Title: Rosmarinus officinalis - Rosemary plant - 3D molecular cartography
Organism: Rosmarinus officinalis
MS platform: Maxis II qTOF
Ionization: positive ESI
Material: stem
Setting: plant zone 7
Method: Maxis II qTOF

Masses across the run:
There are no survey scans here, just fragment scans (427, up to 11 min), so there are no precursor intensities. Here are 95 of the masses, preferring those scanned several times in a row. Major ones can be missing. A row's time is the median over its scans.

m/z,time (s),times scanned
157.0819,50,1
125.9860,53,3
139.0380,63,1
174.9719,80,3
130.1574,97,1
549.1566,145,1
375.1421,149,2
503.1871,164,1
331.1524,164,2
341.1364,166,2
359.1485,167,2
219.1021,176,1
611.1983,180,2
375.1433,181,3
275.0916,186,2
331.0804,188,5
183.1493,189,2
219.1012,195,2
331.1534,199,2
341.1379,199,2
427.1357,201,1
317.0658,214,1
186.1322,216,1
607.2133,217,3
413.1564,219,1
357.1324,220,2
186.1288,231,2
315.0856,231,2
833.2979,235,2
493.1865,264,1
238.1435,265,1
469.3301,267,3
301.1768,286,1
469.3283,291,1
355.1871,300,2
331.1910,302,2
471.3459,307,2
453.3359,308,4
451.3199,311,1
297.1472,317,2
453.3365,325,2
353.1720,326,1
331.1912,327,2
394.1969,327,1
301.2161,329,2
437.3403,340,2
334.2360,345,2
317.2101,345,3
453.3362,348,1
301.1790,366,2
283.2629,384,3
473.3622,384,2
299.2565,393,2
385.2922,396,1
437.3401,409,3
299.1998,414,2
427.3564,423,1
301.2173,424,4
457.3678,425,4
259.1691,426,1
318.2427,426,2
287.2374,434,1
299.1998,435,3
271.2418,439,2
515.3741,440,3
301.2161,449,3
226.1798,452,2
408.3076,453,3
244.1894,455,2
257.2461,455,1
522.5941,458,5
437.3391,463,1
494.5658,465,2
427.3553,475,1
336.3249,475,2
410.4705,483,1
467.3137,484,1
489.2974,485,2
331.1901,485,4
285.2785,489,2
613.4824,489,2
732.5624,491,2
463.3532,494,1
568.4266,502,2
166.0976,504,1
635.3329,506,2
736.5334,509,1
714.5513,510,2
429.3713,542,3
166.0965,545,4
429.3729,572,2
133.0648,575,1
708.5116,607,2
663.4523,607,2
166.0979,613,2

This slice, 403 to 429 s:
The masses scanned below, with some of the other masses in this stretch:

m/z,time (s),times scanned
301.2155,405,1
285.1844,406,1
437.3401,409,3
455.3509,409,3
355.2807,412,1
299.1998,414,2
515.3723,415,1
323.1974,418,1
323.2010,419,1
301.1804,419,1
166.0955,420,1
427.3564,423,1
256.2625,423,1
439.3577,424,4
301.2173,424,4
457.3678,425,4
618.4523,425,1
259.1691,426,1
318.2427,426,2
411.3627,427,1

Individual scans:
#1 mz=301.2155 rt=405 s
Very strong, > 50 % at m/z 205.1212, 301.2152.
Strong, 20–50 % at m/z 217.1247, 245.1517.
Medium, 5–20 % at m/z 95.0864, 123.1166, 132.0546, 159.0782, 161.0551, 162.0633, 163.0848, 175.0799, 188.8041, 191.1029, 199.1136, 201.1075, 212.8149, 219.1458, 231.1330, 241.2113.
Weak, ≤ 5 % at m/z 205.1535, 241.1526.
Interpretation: Ion formula probably C20H29O2+.

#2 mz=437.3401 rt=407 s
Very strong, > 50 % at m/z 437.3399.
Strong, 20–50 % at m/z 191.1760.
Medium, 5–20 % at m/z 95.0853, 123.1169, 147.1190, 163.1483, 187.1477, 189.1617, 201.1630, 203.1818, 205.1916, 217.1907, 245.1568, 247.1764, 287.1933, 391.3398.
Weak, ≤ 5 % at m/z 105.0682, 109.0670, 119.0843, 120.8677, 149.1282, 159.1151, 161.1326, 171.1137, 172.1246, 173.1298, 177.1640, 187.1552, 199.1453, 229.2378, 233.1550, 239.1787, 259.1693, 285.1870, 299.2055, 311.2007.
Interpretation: The ion is C30H45O2+.

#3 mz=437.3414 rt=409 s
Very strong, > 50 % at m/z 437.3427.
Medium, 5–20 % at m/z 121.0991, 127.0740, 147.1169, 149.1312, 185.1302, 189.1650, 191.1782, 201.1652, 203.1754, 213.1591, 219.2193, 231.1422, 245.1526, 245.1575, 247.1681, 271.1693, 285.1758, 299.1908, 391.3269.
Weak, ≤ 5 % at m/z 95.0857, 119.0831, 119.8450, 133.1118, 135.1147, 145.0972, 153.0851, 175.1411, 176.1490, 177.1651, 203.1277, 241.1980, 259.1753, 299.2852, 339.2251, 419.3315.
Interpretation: The ion is C30H45O2+.

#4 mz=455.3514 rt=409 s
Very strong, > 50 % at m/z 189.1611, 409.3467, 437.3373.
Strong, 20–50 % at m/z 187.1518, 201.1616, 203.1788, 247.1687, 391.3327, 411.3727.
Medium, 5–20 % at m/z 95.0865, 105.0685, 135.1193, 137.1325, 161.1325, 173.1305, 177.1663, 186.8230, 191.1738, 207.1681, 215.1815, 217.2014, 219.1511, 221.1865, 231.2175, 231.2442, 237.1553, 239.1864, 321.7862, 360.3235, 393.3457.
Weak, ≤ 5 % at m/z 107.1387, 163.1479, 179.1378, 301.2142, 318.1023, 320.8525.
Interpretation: Precursor loses CH2O2 to 409.3467. By mass alone: 161.1325 C12H17+, 137.1325 C10H17+, 95.0865 C7H11+.

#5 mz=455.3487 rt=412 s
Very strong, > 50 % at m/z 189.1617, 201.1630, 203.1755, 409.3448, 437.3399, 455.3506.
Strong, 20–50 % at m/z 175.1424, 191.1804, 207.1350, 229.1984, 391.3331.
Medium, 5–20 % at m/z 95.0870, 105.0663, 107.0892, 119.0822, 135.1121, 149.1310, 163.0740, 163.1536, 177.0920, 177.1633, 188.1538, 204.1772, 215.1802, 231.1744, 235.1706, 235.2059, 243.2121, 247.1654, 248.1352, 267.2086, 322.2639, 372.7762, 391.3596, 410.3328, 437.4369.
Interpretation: Ion formula probably C30H47O3+.

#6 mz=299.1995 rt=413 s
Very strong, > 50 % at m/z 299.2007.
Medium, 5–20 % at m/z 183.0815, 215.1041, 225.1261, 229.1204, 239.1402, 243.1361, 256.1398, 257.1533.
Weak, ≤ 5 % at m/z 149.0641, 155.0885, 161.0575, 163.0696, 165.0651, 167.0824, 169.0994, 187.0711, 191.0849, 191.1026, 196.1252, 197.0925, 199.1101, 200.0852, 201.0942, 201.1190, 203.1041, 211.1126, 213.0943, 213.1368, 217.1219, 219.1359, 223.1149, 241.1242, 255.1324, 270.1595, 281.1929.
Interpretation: Ion formula probably C20H27O2+. A better scan would help confirm this.

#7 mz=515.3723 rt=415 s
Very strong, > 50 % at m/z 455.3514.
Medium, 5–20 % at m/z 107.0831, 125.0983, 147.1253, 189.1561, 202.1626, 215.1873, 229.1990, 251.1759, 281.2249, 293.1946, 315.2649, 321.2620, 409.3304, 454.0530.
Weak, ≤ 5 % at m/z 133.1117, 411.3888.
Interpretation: Ion formula probably C32H51O5+.
Peaks: 281.2249 = C21H29+; 321.2620 = C17H37O5+ loss of C15H14; 409.3304 = C25H45O4+ loss of C7H6O; 455.3514 = C30H47O3+ loss of C2H4O2

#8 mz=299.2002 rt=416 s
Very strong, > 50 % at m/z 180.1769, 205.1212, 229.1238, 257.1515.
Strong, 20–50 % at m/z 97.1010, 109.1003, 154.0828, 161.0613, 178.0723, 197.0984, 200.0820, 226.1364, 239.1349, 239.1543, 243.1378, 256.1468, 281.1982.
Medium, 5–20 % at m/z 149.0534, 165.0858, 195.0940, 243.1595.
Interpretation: Precursor loses C4H8 to 243.1378. By mass alone: 97.1010 C7H13+.

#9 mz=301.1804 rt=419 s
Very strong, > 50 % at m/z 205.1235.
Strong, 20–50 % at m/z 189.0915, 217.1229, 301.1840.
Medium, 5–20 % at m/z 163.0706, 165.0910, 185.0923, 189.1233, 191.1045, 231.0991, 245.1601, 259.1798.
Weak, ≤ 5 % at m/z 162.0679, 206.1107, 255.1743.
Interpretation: Ion C19H25O3+, likely [M+H]+ of C19H24O3; structure open.
Peaks: 165.0910 = C10H13O2+ loss of C9H12O; 189.0915 = C12H13O2+ loss of C7H12O; 205.1235 = C13H17O2+ loss of C6H8O; 217.1229 = C14H17O2+ loss of C5H8O; 255.1743 = C18H23O+ loss of CH2O2

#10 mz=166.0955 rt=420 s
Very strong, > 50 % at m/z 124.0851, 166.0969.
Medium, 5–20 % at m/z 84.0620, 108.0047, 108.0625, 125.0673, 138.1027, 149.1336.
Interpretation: Precursor loses C2H2O to 124.0851.

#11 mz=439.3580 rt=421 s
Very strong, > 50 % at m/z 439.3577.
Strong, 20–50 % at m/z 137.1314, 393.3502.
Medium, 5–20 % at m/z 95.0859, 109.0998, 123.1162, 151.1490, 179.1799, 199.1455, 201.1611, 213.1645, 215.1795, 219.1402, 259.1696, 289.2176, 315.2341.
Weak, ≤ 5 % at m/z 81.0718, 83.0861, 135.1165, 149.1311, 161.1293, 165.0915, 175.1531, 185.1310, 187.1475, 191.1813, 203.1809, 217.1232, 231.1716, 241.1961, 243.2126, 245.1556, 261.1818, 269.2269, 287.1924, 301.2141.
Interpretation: The ion is C30H47O2+.
Peaks: 83.0861 = C6H11+; 95.0859 = C7H11+; 123.1162 = C9H15+; 135.1165 = C10H15+; 137.1314 = C10H17+; 151.1490 = C11H19+; 165.0915 = C10H13O2+; 179.1799 = C13H23+; 187.1475 = C14H19+; 203.1809 = C15H23+; 213.1645 = C16H21+; 215.1795 = C16H23+; 217.1232 = C14H17O2+; 241.1961 = C18H25+ loss of C12H22O2; 243.2126 = C18H27+ loss of C12H20O2; 259.1696 = C17H23O2+ loss of C13H24; 269.2269 = C20H29+ loss of C10H18O2; 289.2176 = C19H29O2+ loss of C11H18; 301.2141 = C20H29O2+ loss of C10H18; 315.2341 = C21H31O2+ loss of C9H16; 393.3502 = C29H45+ loss of CH2O2; 439.3577 = C30H47O2+ (precursor)

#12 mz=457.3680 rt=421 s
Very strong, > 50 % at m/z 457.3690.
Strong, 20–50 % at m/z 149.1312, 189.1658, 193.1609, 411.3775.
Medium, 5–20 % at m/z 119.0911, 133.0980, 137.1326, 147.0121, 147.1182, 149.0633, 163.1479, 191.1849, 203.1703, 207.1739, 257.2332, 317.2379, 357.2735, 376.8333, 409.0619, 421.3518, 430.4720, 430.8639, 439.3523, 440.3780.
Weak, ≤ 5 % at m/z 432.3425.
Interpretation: Ion C30H49O3+, likely [M+H]+ of C30H48O3; structure open. Some main peaks are unassigned, so the spectrum may be mixed.

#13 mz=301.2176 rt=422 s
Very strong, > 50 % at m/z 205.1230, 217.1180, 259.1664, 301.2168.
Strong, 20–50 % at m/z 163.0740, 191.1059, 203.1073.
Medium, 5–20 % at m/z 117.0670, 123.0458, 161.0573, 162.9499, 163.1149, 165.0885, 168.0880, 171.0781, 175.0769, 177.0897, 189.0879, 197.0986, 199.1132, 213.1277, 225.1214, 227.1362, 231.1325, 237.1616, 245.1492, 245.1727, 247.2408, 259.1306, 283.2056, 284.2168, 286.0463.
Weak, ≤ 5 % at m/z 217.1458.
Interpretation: The ion is C20H29O2+. A better scan would help confirm this.

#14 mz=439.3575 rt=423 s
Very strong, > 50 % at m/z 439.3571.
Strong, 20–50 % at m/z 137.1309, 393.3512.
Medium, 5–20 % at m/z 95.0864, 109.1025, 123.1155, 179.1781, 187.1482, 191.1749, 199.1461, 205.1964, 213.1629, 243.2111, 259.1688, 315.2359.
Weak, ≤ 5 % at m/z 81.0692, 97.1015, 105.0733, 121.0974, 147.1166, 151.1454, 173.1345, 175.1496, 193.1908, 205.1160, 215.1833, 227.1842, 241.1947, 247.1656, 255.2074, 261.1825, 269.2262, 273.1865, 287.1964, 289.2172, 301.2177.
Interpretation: The ion is C30H47O2+.
Peaks: 81.0692 = C6H9+; 95.0864 = C7H11+; 97.1015 = C7H13+; 147.1166 = C11H15+; 179.1781 = C13H23+; 187.1482 = C14H19+; 205.1964 = C15H25+; 213.1629 = C16H21+; 241.1947 = C18H25+ loss of C12H22O2; 243.2111 = C18H27+ loss of C12H20O2; 259.1688 = C17H23O2+ loss of C13H24; 269.2262 = C20H29+ loss of C10H18O2; 273.1865 = C18H25O2+ loss of C12H22; 289.2172 = C19H29O2+ loss of C11H18; 301.2177 = C20H29O2+ loss of C10H18; 393.3512 = C29H45+ loss of CH2O2; 439.3571 = C30H47O2+ (precursor)

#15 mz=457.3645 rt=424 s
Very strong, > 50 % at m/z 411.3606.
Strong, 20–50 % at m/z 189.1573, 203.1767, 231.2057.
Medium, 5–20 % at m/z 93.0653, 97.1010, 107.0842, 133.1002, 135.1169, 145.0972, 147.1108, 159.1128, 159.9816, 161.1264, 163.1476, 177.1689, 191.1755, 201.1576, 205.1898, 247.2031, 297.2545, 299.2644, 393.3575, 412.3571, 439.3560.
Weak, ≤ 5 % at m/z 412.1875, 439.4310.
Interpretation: The ion is C30H49O3+. A better scan would help confirm this.
Peaks: 97.1010 = C7H13+; 133.1002 = C10H13+; 135.1169 = C10H15+; 163.1476 = C12H19+; 411.3606 = C29H47O+ loss of CH2O2; 439.3560 = C30H47O2+ loss of H2O
Structure candidates for C30H48O3 [M+H]+, most likely first: 13% Betulinic Acid, C=C(C)C1CCC2(C(=O)O)CCC3(C)C(CCC4C5(C)CCC(O)C(C)(C)C5CCC43C)C12; 3% Ursolic acid, CC1CCC2(C(=O)O)CCC3(C)C(=CCC4C5(C)CCC(O)C(C)(C)C5CCC43C)C2C1C; 84% other

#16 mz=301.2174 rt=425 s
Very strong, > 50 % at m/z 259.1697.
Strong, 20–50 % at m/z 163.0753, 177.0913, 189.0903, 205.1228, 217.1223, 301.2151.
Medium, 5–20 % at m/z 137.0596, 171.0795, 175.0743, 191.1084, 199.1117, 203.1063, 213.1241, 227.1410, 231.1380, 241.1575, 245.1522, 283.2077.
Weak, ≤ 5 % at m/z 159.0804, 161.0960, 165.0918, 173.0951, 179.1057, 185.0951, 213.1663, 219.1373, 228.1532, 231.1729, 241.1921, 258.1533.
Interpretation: Ion C20H29O2+, likely [M+H]+ of C20H28O2; structure open. Likely class: Prenol lipids.
Peaks: 137.0596 = C8H9O2+ loss of C12H20; 163.0753 = C10H11O2+ loss of C10H18; 171.0795 = C12H11O+ loss of C8H18O; 175.0743 = C11H11O2+ loss of C9H18; 177.0913 = C11H13O2+ loss of C9H16; 189.0903 = C12H13O2+ loss of C8H16; 199.1117 = C14H15O+ loss of C6H14O; 203.1063 = C13H15O2+ loss of C7H14; 205.1228 = C13H17O2+ loss of C7H12; 217.1223 = C14H17O2+ loss of C6H12; 231.1380 = C15H19O2+ loss of C5H10; 241.1575 = C17H21O+ loss of C3H8O; 245.1522 = C16H21O2+ loss of C4H8; 259.1697 = C17H23O2+ loss of C3H6; 283.2077 = C20H27O+ loss of H2O; 301.2151 = C20H29O2+ (precursor)
Structure candidates for C20H28O2 [M+H]+, most likely first: 18% Sugiol, CC(C)c1cc2c(cc1O)C1(C)CCCC(C)(C)C1CC2=O; 9% CC(C)c1cc2c(cc1O)C(=O)CC1C(C)(C)CCCC21C; 8% CC(C)C1=C2CCC3C(C)(C)CCCC3(C)C2=CC(=O)C1=O; 7% Buddlejone, CC(C)C1=CC=C2C(=C(O)CC3C(C)(C)CCCC23C)C1=O; 58% other

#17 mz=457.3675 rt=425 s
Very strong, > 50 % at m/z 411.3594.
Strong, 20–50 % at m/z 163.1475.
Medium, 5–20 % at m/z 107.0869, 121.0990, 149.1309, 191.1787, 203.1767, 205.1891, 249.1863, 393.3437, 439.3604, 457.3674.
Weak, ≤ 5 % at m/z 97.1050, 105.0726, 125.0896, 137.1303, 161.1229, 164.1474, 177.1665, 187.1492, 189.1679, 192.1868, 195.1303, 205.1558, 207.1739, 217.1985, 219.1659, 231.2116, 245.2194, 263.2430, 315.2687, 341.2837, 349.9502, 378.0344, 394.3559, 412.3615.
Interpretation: Ion C30H49O3+, likely [M+H]+ of C30H48O3; structure open. Likely class: Prenol lipids.
Peaks: 163.1475 = C12H19+; 191.1787 = C14H23+; 207.1739 = C14H23O+; 231.2116 = C17H27+; 249.1863 = C16H25O2+; 411.3594 = C29H47O+ loss of CH2O2; 439.3604 = C30H47O2+ loss of H2O; 457.3674 = C30H49O3+ (precursor)
Structure candidates for C30H48O3 [M+H]+, most likely first: 14% Ursolic acid, CC1CCC2(C(=O)O)CCC3(C)C(=CCC4C5(C)CCC(O)C(C)(C)C5CCC43C)C2C1C; 11% CC(C)C1CCC2(C(=O)O)CCC3(C)C(CCC4C5(C)CCC(=O)C(C)(C)C5CCC43C)C12; 8% Oleanolic acid, CC1(C)CCC2(C(=O)O)CCC3(C)C(=CCC4C5(C)CCC(O)C(C)(C)C5CCC43C)C2C1; 4% Bacosine, C=C(C)C1CCC2(C)CCC3(C(=O)O)C(CCC4C5(C)CCC(O)C(C)(C)C5CCC43C)C12; 4% 28-oxoallobetulin, CC1(C)CCC23CCC4(C)C(CCC5C6(C)CCC(O)C(C)(C)C6CCC54C)C2C1OC3=O; 59% other

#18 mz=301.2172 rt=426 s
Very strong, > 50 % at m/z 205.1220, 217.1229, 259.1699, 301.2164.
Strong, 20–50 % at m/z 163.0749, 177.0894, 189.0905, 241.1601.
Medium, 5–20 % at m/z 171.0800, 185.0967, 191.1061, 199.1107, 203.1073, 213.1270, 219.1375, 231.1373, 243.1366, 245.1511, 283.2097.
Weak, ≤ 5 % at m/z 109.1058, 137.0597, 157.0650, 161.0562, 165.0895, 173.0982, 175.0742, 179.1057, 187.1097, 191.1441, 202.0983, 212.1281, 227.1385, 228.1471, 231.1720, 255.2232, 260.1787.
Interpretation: Ion C20H29O2+, likely [M+H]+ of C20H28O2; structure open. Likely class: Prenol lipids.
Peaks: 137.0597 = C8H9O2+ loss of C12H20; 157.0650 = C11H9O+ loss of C9H20O; 163.0749 = C10H11O2+ loss of C10H18; 171.0800 = C12H11O+ loss of C8H18O; 185.0967 = C13H13O+ loss of C7H16O; 189.0905 = C12H13O2+ loss of C8H16; 191.1061 = C12H15O2+ loss of C8H14; 199.1107 = C14H15O+ loss of C6H14O; 203.1073 = C13H15O2+ loss of C7H14; 205.1220 = C13H17O2+ loss of C7H12; 213.1270 = C15H17O+ loss of C5H12O; 217.1229 = C14H17O2+ loss of C6H12; 219.1375 = C14H19O2+ loss of C6H10; 231.1373 = C15H19O2+ loss of C5H10; 241.1601 = C17H21O+ loss of C3H8O; 243.1366 = C16H19O2+ loss of C4H10; 259.1699 = C17H23O2+ loss of C3H6; 301.2164 = C20H29O2+ (precursor)
Structure candidates for C20H28O2 [M+H]+, most likely first: 18% Sugiol, CC(C)c1cc2c(cc1O)C1(C)CCCC(C)(C)C1CC2=O; 9% CC(C)c1cc2c(cc1O)C(=O)CC1C(C)(C)CCCC21C; 8% CC(C)C1=C2CCC3C(C)(C)CCCC3(C)C2=CC(=O)C1=O; 7% Buddlejone, CC(C)C1=CC=C2C(=C(O)CC3C(C)(C)CCCC23C)C1=O; 58% other

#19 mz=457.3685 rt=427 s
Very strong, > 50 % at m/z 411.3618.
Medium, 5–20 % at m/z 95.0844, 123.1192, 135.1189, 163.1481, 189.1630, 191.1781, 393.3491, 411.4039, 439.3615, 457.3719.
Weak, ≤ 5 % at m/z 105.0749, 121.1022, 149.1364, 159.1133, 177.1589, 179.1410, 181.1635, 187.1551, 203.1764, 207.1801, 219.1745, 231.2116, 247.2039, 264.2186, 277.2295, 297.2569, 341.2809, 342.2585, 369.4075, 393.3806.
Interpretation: Ion C30H49O3+, likely [M+H]+ of C30H48O3; structure open. Likely class: Prenol lipids.
Peaks: 95.0844 = C7H11+; 163.1481 = C12H19+; 189.1630 = C14H21+; 191.1781 = C14H23+; 219.1745 = C15H23O+; 393.3491 = C29H45+ loss of CH2O2 + H2O; 411.3618 = C29H47O+ loss of CH2O2; 457.3719 = C30H49O3+ (precursor)
Structure candidates for C30H48O3 [M+H]+, most likely first: 14% Ursolic acid, CC1CCC2(C(=O)O)CCC3(C)C(=CCC4C5(C)CCC(O)C(C)(C)C5CCC43C)C2C1C; 11% CC(C)C1CCC2(C(=O)O)CCC3(C)C(CCC4C5(C)CCC(=O)C(C)(C)C5CCC43C)C12; 8% Oleanolic acid, CC1(C)CCC2(C(=O)O)CCC3(C)C(=CCC4C5(C)CCC(O)C(C)(C)C5CCC43C)C2C1; 4% Bacosine, C=C(C)C1CCC2(C)CCC3(C(=O)O)C(CCC4C5(C)CCC(O)C(C)(C)C5CCC43C)C12; 4% 28-oxoallobetulin, CC1(C)CCC23CCC4(C)C(CCC5C6(C)CCC(O)C(C)(C)C6CCC54C)C2C1OC3=O; 59% other

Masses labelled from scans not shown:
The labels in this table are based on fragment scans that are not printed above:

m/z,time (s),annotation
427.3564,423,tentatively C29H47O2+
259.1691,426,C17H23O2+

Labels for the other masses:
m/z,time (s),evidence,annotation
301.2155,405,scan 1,tentatively C20H29O2+
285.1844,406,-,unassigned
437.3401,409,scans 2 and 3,probably C30H45O2+
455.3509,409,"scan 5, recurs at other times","tentatively C30H47O3+ (perhaps background, or a peak's tail)"
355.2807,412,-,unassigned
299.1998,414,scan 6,tentatively C20H27O2+
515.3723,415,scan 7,tentatively C32H51O5+
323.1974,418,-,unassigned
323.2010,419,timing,probably [M+Na]+ of the molecule that gives 301.2173 (C20H28O2)
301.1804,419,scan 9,probably C19H24O3 [M+H]+
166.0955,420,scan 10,unassigned
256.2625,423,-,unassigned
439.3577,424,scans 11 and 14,C30H47O2+
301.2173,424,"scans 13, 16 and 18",probably C20H28O2 [M+H]+
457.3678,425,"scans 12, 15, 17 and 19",probably C30H48O3 [M+H]+ (the spectrum may be mixed)
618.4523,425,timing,probably [2M+NH4]+ of the molecule that gives 301.2173 (C20H28O2)
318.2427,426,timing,probably [M+NH4]+ of the molecule that gives 301.2173 (C20H28O2)
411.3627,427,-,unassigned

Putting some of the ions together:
- At 424 s, 4 masses probably come from one molecule, C20H28O2: 301.2173 [M+H]+, 323.2010 [M+Na]+, 318.2427 [M+NH4]+ and 618.4523 [2M+NH4]+.